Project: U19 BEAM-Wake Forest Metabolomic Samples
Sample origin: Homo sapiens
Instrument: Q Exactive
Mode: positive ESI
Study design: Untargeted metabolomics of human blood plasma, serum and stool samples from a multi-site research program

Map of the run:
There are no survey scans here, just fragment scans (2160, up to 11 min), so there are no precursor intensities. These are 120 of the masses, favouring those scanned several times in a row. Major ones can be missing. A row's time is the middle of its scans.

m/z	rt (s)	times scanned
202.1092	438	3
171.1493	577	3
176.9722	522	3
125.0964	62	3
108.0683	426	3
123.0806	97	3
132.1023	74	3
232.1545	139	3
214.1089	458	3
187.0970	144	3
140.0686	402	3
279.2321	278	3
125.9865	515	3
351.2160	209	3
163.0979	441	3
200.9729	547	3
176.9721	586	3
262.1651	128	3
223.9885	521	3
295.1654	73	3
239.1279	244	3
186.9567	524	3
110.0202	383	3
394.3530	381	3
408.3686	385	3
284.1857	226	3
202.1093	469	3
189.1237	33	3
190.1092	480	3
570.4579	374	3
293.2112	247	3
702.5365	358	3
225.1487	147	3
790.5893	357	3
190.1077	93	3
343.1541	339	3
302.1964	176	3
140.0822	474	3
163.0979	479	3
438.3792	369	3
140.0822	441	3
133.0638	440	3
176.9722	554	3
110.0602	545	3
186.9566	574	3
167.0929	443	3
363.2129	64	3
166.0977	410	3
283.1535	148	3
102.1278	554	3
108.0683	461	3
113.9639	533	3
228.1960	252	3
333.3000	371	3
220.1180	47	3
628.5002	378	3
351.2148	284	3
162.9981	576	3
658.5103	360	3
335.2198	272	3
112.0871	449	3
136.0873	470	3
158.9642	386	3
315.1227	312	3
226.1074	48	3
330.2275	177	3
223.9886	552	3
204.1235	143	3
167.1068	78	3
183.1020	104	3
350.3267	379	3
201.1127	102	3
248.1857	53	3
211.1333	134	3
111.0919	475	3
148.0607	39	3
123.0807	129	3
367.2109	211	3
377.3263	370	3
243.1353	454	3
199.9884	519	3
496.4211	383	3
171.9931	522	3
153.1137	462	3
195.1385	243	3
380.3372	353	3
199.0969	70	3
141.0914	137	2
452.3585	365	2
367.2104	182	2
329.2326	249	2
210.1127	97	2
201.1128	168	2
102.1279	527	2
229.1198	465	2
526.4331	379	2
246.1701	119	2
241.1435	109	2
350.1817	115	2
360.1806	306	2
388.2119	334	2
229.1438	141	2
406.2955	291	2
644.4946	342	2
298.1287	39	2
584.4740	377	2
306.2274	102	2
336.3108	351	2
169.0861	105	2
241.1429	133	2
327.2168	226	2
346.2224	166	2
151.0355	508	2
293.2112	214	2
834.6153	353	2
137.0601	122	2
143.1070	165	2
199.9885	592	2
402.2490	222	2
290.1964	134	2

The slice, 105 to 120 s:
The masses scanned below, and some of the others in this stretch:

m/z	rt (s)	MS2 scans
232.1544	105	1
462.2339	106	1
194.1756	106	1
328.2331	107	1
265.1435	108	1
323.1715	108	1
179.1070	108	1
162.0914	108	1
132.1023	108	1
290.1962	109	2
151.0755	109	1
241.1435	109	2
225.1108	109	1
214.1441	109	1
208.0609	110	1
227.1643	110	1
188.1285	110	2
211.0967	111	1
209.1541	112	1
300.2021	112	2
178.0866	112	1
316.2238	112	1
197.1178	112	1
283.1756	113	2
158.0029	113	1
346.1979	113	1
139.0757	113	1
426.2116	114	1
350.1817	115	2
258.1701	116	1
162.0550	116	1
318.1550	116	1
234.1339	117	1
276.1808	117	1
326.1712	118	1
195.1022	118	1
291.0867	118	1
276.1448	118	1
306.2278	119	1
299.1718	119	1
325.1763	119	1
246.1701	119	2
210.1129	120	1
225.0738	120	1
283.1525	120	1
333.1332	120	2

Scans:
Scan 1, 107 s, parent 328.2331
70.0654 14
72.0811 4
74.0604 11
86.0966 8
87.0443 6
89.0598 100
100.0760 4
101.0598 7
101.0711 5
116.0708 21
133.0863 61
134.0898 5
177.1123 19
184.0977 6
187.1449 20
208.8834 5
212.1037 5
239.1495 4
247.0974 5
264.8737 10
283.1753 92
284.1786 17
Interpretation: Tentative composition C14H34NO7+. Confidence 0.70.
Peak formulas, by exact mass:
- 87.0443 C4H7O2+
- 89.0598 C4H9O2+
- 101.0598 C5H9O2+
- 133.0863 C6H13O3+
- 177.1123 C8H17O4+
- 239.1495 C10H23O6+
- 283.1753 C12H27O7+

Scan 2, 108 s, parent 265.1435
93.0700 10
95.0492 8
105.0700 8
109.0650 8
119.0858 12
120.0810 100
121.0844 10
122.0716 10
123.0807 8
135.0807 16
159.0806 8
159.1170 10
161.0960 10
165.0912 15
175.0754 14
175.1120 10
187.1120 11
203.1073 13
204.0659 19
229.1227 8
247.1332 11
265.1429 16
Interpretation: Mass differences fit H2O to 247.1332, C6H10O4 to 119.0858. Small ions: 165.0912 C10H13O2+, 161.0960 C11H13O+, 159.1170 C12H15+, 135.0807 C9H11O+, 123.0807 C8H11O+, 122.0716 C6H8N3+, 120.0810 C8H10N+, 119.0858 C9H11+, 109.0650 C7H9O+, 105.0700 C8H9+, 95.0492 C6H7O+, 93.0700 C7H9+. Often a marker: 120.0810 (phenylalanine immonium); isomers are possible. No confident formula. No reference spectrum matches.

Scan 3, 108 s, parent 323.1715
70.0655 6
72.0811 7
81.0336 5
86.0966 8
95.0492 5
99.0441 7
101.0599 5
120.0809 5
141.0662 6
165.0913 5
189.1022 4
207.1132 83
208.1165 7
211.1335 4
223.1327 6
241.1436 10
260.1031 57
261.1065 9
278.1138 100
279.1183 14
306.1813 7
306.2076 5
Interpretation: Ion C15H23N4O4+, likely [M+H]+ of C15H22N4O4; structure open. A better scan would help confirm this. Confidence 0.74.
Peak formulas, by exact mass:
- 70.0655 C4H8N+
- 72.0811 C4H10N+
- 81.0336 C5H5O+
- 86.0966 C5H12N+
- 95.0492 C6H7O+
- 99.0441 C5H7O2+
- 101.0599 C5H9O2+
- 120.0809 C8H10N+
- 141.0662 C6H9N2O2+
- 165.0913 C10H13O2+
- 189.1022 C11H13N2O+
- 207.1132 C11H15N2O2+
- 211.1335 C12H19O3+
- 223.1327 C13H19O3+
- 241.1436 C13H21O4+
- 260.1031 C13H14N3O3+
- 278.1138 C13H16N3O4+

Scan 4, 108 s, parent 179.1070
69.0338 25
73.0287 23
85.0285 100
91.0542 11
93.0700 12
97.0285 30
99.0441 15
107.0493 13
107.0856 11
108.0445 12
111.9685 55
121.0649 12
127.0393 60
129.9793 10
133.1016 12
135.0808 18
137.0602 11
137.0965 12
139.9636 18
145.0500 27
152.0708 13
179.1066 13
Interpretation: Mass differences fit C2H2O to 137.0965, C3H6 to 137.0602, CH2O2 to 133.1016. Small ions: 137.0965 C9H13O+, 137.0602 C8H9O2+, 135.0808 C9H11O+, 133.1016 C10H13+, 121.0649 C8H9O+, 108.0445 C6H6NO+, 107.0856 C8H11+, 107.0493 C7H7O+, 99.0441 C5H7O2+, 97.0285 C5H5O2+, 93.0700 C7H9+, 91.0542 C7H7+, 85.0285 C4H5O2+, 73.0287 C3H5O2+, 69.0338 C4H5O+. No confident formula. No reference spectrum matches.

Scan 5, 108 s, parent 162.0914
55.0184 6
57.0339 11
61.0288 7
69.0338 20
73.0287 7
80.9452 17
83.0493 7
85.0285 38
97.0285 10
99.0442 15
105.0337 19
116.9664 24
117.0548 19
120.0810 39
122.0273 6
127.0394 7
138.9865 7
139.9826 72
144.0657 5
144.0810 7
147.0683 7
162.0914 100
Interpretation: Tentative composition C10H12NO+.

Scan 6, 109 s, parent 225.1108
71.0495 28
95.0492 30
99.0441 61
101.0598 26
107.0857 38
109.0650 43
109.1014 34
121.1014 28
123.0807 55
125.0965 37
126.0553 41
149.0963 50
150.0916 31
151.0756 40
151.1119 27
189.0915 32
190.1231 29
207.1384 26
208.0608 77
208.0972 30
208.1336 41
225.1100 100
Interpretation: Tentative composition C10H18NaO4+. The call may need more than this one scan. Confidence 0.73.
Peak formulas, by exact mass:
- 71.0495 C4H7O+
- 95.0492 C6H7O+
- 99.0441 C5H7O2+
- 101.0598 C5H9O2+
- 107.0857 C8H11+
- 109.0650 C7H9O+
- 109.1014 C8H13+
- 121.1014 C9H13+
- 123.0807 C8H11O+
- 125.0965 C8H13O+
- 149.0963 C10H13O+
- 151.0756 C9H11O2+
- 151.1119 C10H15O+
- 225.1100 precursor

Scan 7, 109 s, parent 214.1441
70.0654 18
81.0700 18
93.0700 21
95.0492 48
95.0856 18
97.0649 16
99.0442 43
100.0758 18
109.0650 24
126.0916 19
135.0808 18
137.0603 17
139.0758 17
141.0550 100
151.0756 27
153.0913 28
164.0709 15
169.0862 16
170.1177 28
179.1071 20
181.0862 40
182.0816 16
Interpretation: Tentative composition C11H20NO3+. Confidence 0.88.
Peak formulas, by exact mass:
- 81.0700 C6H9+
- 93.0700 C7H9+
- 95.0492 C6H7O+
- 95.0856 C7H11+
- 97.0649 C6H9O+
- 99.0442 C5H7O2+
- 109.0650 C7H9O+
- 135.0808 C9H11O+
- 137.0603 C8H9O2+
- 139.0758 C8H11O2+
- 141.0550 C7H9O3+
- 151.0756 C9H11O2+
- 153.0913 C9H13O2+
- 169.0862 C9H13O3+
- 170.1177 C9H16NO2+
- 179.1071 C11H15O2+

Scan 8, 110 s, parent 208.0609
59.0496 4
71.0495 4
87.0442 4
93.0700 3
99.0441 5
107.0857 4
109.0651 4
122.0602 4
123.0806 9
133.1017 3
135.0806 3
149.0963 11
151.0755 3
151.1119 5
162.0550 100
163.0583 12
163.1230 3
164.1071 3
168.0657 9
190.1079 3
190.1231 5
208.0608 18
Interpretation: Tentative composition C10H10NO4+. A better scan would help confirm this. Confidence 0.87.
Candidates for C10H9NO4 [M+H]+, with the chance of each:
- 6,8-dihydroxy-3,4-dihydroisoquinoline-3-carboxylic acid, O=C(O)C1Cc2cc(O)cc(O)c2C=N1 (0.11)
- something else (0.89)
Peak formulas, by exact mass:
- 87.0442 C4H7O2+
- 99.0441 C5H7O2+
- 109.0651 C7H9O+
- 162.0550 C9H8NO2+
- 208.0608 precursor

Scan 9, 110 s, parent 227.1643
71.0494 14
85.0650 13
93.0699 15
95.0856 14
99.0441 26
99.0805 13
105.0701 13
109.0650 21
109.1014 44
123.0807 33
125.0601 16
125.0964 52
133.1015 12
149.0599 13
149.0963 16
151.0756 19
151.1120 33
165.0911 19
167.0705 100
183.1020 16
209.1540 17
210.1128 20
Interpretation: Ion C13H23O3+, likely [M+H]+ of C13H22O3; structure open. Confidence 0.97.
Peak formulas, by exact mass:
- 71.0494 C4H7O+
- 85.0650 C5H9O+
- 93.0699 C7H9+
- 95.0856 C7H11+
- 99.0441 C5H7O2+
- 99.0805 C6H11O+
- 105.0701 C8H9+
- 109.0650 C7H9O+
- 109.1014 C8H13+
- 123.0807 C8H11O+
- 125.0601 C7H9O2+
- 125.0964 C8H13O+
- 133.1015 C10H13+
- 149.0963 C10H13O+
- 151.1120 C10H15O+
- 165.0911 C10H13O2+
- 183.1020 C10H15O3+
- 209.1540 C13H21O2+

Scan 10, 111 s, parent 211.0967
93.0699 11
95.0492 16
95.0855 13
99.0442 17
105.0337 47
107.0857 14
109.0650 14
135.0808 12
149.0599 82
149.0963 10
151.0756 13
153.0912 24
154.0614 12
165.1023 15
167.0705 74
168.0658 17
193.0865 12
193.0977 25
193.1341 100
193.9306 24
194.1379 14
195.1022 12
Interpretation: Composition C11H15O4+; not identified further. Confidence 0.99.
Peak formulas, by exact mass:
- 93.0699 C7H9+
- 95.0492 C6H7O+
- 95.0855 C7H11+
- 99.0442 C5H7O2+
- 105.0337 C7H5O+
- 107.0857 C8H11+
- 109.0650 C7H9O+
- 135.0808 C9H11O+
- 149.0599 C9H9O2+
- 149.0963 C10H13O+
- 151.0756 C9H11O2+
- 153.0912 C9H13O2+
- 167.0705 C9H11O3+
- 193.0865 C11H13O3+

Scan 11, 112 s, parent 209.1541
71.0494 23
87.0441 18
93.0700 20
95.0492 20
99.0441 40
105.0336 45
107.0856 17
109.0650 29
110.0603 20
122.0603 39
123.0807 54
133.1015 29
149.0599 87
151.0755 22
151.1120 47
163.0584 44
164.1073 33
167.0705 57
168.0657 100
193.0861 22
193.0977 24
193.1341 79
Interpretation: Composition C13H21O2+; not identified further. A better scan would help confirm this.

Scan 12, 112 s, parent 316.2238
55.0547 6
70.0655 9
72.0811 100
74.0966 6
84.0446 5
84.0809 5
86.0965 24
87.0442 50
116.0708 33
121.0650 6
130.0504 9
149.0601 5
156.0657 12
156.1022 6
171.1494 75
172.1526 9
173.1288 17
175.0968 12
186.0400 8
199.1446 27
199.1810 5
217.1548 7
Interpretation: Tentatively CC(C)C(N)C(=O)NC(C(=O)NC(C(=O)O)C(C)C)C(C)C or a related isomer (C15H29N3O4, [M+H]+). Confidence 0.67. Likely class: Polypeptides.
Peak formulas, by exact mass:
- 55.0547 C4H7+
- 70.0655 C4H8N+
- 72.0811 C4H10N+
- 74.0966 C4H12N+
- 84.0446 C4H6NO+
- 84.0809 C5H10N+
- 86.0965 C5H12N+
- 87.0442 C4H7O2+
- 116.0708 C5H10NO2+
- 121.0650 C8H9O+
- 130.0504 C5H8NO3+
- 149.0601 C9H9O2+
- 156.0657 C7H10NO3+
- 156.1022 C8H14NO2+
- 171.1494 C9H19N2O+
- 173.1288 C8H17N2O2+
- 175.0968 C8H15O4+
- 199.1446 C10H19N2O2+
- 199.1810 C11H23N2O+
- 217.1548 C10H21N2O3+

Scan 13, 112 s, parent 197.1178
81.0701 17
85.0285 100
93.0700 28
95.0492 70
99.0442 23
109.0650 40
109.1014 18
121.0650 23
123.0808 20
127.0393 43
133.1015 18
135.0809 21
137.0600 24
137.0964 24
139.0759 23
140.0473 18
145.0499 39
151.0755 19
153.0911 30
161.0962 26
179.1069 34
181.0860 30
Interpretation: Mass differences fit H2O to 179.1069, 2 H2O to 161.0962, C2H6O to 151.0755, C2H4O2 to 137.0964. Small ions: 139.0759 C8H11O2+, 137.0964 C9H13O+, 137.0600 C8H9O2+, 135.0809 C9H11O+, 133.1015 C10H13+, 127.0393 C6H7O3+, 123.0808 C8H11O+, 121.0650 C8H9O+, 109.1014 C8H13+, 109.0650 C7H9O+, 99.0442 C5H7O2+, 95.0492 C6H7O+, 93.0700 C7H9+, 85.0285 C4H5O2+, 81.0701 C6H9+. No confident formula. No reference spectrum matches.

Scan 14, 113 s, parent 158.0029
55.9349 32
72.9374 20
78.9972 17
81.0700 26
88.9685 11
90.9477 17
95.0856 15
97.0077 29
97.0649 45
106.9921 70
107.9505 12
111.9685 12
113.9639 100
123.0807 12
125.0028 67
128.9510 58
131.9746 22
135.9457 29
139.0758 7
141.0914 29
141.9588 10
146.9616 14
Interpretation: Probably not a sample metabolite as such: iron adduct ion, FeC5H10O2+. Confidence 0.97.

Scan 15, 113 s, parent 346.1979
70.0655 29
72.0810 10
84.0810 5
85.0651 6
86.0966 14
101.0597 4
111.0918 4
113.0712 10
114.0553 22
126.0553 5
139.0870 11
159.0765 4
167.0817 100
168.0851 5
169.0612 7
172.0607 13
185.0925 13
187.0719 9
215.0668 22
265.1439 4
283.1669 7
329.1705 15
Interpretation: Ion C15H28N3O6+, likely [M+H]+ of C15H27N3O6; structure open. Confidence 0.90.
Peak formulas, by exact mass:
- 70.0655 C4H8N+
- 72.0810 C4H10N+
- 84.0810 C5H10N+
- 85.0651 C5H9O+
- 86.0966 C5H12N+
- 113.0712 C5H9N2O+
- 114.0553 C5H8NO2+
- 126.0553 C6H8NO2+
- 139.0870 C7H11N2O+
- 159.0765 C6H11N2O3+
- 167.0817 C8H11N2O2+
- 169.0612 C7H9N2O3+
- 172.0607 C7H10NO4+
- 185.0925 C8H13N2O3+
- 187.0719 C7H11N2O4+
- 215.0668 C8H11N2O5+
- 329.1705 C15H25N2O6+

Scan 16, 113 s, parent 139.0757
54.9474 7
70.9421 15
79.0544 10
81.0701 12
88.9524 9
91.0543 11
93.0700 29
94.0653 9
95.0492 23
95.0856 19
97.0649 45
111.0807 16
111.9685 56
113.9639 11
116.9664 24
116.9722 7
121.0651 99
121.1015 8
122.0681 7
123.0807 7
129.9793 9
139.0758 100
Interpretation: Ion C8H11O2+, likely [M+H]+ of C8H10O2; structure open. A better scan would help confirm this. Confidence 0.77.
Peak formulas, by exact mass:
- 79.0544 C6H7+
- 81.0701 C6H9+
- 91.0543 C7H7+
- 93.0700 C7H9+
- 95.0492 C6H7O+
- 95.0856 C7H11+
- 97.0649 C6H9O+
- 111.0807 C7H11O+
- 121.0651 C8H9O+
- 139.0758 precursor

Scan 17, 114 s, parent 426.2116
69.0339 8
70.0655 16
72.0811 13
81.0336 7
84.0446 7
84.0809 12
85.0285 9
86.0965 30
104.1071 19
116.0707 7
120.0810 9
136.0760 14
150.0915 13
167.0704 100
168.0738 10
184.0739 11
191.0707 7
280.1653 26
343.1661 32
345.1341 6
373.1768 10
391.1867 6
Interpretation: Tentative composition C21H32NO8+. A better scan would help confirm this. Confidence 0.80.
Peak formulas, by exact mass:
- 69.0339 C4H5O+
- 81.0336 C5H5O+
- 85.0285 C4H5O2+
- 150.0915 C9H12NO+
- 167.0704 C9H11O3+
- 191.0707 C11H11O3+
- 345.1341 C19H21O6+

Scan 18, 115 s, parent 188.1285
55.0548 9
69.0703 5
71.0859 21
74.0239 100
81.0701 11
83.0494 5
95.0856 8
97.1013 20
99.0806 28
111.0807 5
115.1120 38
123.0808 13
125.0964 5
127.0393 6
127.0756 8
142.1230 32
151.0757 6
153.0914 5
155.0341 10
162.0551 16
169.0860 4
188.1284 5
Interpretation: Tentatively 2-amino-4-oxononanoic acid, CCCCCC(=O)CC(N)C(=O)O (C9H17NO3, [M+H]+). Confidence 0.69. Likely class: Carboxylic acids and derivatives.
Candidates for C9H17NO3 [M+H]+, with the chance of each:
- 2-amino-4-oxononanoic acid, CCCCCC(=O)CC(N)C(=O)O (0.69)
- something else (0.31)
Peak formulas, by exact mass:
- 55.0548 C4H7+
- 69.0703 C5H9+
- 71.0859 C5H11+
- 74.0239 C2H4NO2+
- 81.0701 C6H9+
- 83.0494 C5H7O+
- 95.0856 C7H11+
- 97.1013 C7H13+
- 99.0806 C6H11O+
- 111.0807 C7H11O+
- 115.1120 C7H15O+
- 123.0808 C8H11O+
- 125.0964 C8H13O+
- 127.0756 C7H11O2+
- 142.1230 C8H16NO+
- 153.0914 C9H13O2+
- 188.1284 precursor

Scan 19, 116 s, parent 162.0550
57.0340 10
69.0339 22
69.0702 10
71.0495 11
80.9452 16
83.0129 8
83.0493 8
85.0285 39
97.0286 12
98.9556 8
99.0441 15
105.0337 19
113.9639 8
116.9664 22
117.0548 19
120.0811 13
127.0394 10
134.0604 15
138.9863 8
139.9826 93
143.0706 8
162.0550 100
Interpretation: Tentative composition C9H8NO2+.

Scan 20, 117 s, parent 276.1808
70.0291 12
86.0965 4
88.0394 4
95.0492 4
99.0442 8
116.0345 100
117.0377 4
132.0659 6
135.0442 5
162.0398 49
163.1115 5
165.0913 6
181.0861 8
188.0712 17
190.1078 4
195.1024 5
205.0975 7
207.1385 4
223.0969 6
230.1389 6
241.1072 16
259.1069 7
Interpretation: Tentative composition C13H26NO5+. Another ion of the same compound would help confirm this. Confidence 0.85.
Peak formulas, by exact mass:
- 70.0291 C3H4NO+
- 88.0394 C3H6NO2+
- 95.0492 C6H7O+
- 99.0442 C5H7O2+
- 116.0345 C4H6NO3+
- 132.0659 C5H10NO3+
- 135.0442 C8H7O2+
- 162.0398 C5H8NO5+
- 163.1115 C11H15O+
- 165.0913 C10H13O2+
- 181.0861 C10H13O3+
- 190.1078 C8H16NO4+
- 195.1024 C11H15O3+
- 230.1389 C11H20NO4+

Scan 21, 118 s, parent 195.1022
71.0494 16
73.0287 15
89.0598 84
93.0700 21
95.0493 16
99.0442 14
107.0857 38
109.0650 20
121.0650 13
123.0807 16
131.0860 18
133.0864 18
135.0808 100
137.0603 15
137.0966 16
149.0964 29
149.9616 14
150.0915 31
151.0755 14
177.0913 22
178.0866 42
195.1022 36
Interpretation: Ion C11H15O3+, likely [M+H]+ of C11H14O3; structure open. Confidence 0.71.
Peak formulas, by exact mass:
- 71.0494 C4H7O+
- 73.0287 C3H5O2+
- 93.0700 C7H9+
- 95.0493 C6H7O+
- 99.0442 C5H7O2+
- 107.0857 C8H11+
- 109.0650 C7H9O+
- 121.0650 C8H9O+
- 123.0807 C8H11O+
- 131.0860 C10H11+
- 135.0808 C9H11O+
- 137.0603 C8H9O2+
- 137.0966 C9H13O+
- 149.0964 C10H13O+
- 151.0755 C9H11O2+
- 177.0913 C11H13O2+
- 195.1022 precursor

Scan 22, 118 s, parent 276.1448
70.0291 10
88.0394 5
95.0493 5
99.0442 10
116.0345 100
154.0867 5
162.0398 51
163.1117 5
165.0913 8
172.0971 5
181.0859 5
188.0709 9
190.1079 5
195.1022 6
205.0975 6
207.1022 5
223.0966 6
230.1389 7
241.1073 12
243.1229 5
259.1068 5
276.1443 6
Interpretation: Tentative composition C12H22NO6+. Confidence 0.77.
Peak formulas, by exact mass:
- 70.0291 C3H4NO+
- 88.0394 C3H6NO2+
- 95.0493 C6H7O+
- 99.0442 C5H7O2+
- 116.0345 C4H6NO3+
- 154.0867 C8H12NO2+
- 162.0398 C5H8NO5+
- 163.1117 C11H15O+
- 165.0913 C10H13O2+
- 172.0971 C8H14NO3+
- 181.0859 C10H13O3+
- 188.0709 C11H10NO2+
- 190.1079 C8H16NO4+
- 195.1022 C11H15O3+
- 223.0966 C12H15O4+
- 230.1389 C11H20NO4+
- 241.1073 C12H17O5+
- 276.1443 precursor

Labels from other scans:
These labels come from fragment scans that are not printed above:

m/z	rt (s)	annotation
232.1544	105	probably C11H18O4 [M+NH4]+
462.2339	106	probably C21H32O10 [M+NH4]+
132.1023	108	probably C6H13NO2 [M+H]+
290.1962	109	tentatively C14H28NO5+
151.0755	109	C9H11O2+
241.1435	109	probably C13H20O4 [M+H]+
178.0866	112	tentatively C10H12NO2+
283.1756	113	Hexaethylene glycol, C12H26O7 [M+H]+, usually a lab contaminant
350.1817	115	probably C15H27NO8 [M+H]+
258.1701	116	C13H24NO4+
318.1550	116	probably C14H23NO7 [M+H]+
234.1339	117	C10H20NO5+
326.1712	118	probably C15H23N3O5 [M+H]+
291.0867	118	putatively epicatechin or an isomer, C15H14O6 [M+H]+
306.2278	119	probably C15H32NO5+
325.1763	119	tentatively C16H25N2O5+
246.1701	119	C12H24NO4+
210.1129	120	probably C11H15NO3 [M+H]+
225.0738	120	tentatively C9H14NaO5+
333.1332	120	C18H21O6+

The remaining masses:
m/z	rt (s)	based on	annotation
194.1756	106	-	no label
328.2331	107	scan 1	tentatively C14H34NO7+
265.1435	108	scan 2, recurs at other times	no label (perhaps background, or a peak's tail)
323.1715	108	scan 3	probably C15H22N4O4 [M+H]+
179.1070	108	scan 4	no label
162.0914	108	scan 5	tentatively C10H12NO+
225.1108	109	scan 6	tentatively C10H18NaO4+
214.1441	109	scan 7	tentatively C11H20NO3+
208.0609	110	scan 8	tentatively C10H10NO4+
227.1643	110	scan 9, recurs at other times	probably C13H22O3 [M+H]+ (perhaps background, or a peak's tail)
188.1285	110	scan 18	tentatively 2-amino-4-oxononanoic acid, C9H17NO3 [M+H]+
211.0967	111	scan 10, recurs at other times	C11H15O4+ (perhaps background, or a peak's tail)
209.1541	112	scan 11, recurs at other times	probably C13H21O2+ (perhaps background, or a peak's tail)
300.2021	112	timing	probably [M+NH4]+ of the molecule that gives 283.1756 (Hexaethylene glycol), usually a lab contaminant
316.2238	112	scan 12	tentatively CC(C)C(N)C(=O)NC(C(=O)NC(C(=O)O)C(C)C)C(C)C or an isomer, C15H29N3O4 [M+H]+
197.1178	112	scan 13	no label
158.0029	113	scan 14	probably an iron adduct ion
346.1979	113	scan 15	probably C15H27N3O6 [M+H]+
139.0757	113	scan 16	probably C8H10O2 [M+H]+
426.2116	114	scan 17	tentatively C21H32NO8+
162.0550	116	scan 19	tentatively C9H8NO2+
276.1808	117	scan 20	tentatively C13H26NO5+
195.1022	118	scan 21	probably C11H14O3 [M+H]+
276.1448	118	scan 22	tentatively C12H22NO6+
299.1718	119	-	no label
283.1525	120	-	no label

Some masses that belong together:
- At 113 s, 2 masses probably come from one molecule, Hexaethylene glycol (C12H26O7), usually a lab contaminant: 283.1756 [M+H]+ and 300.2021 [M+NH4]+.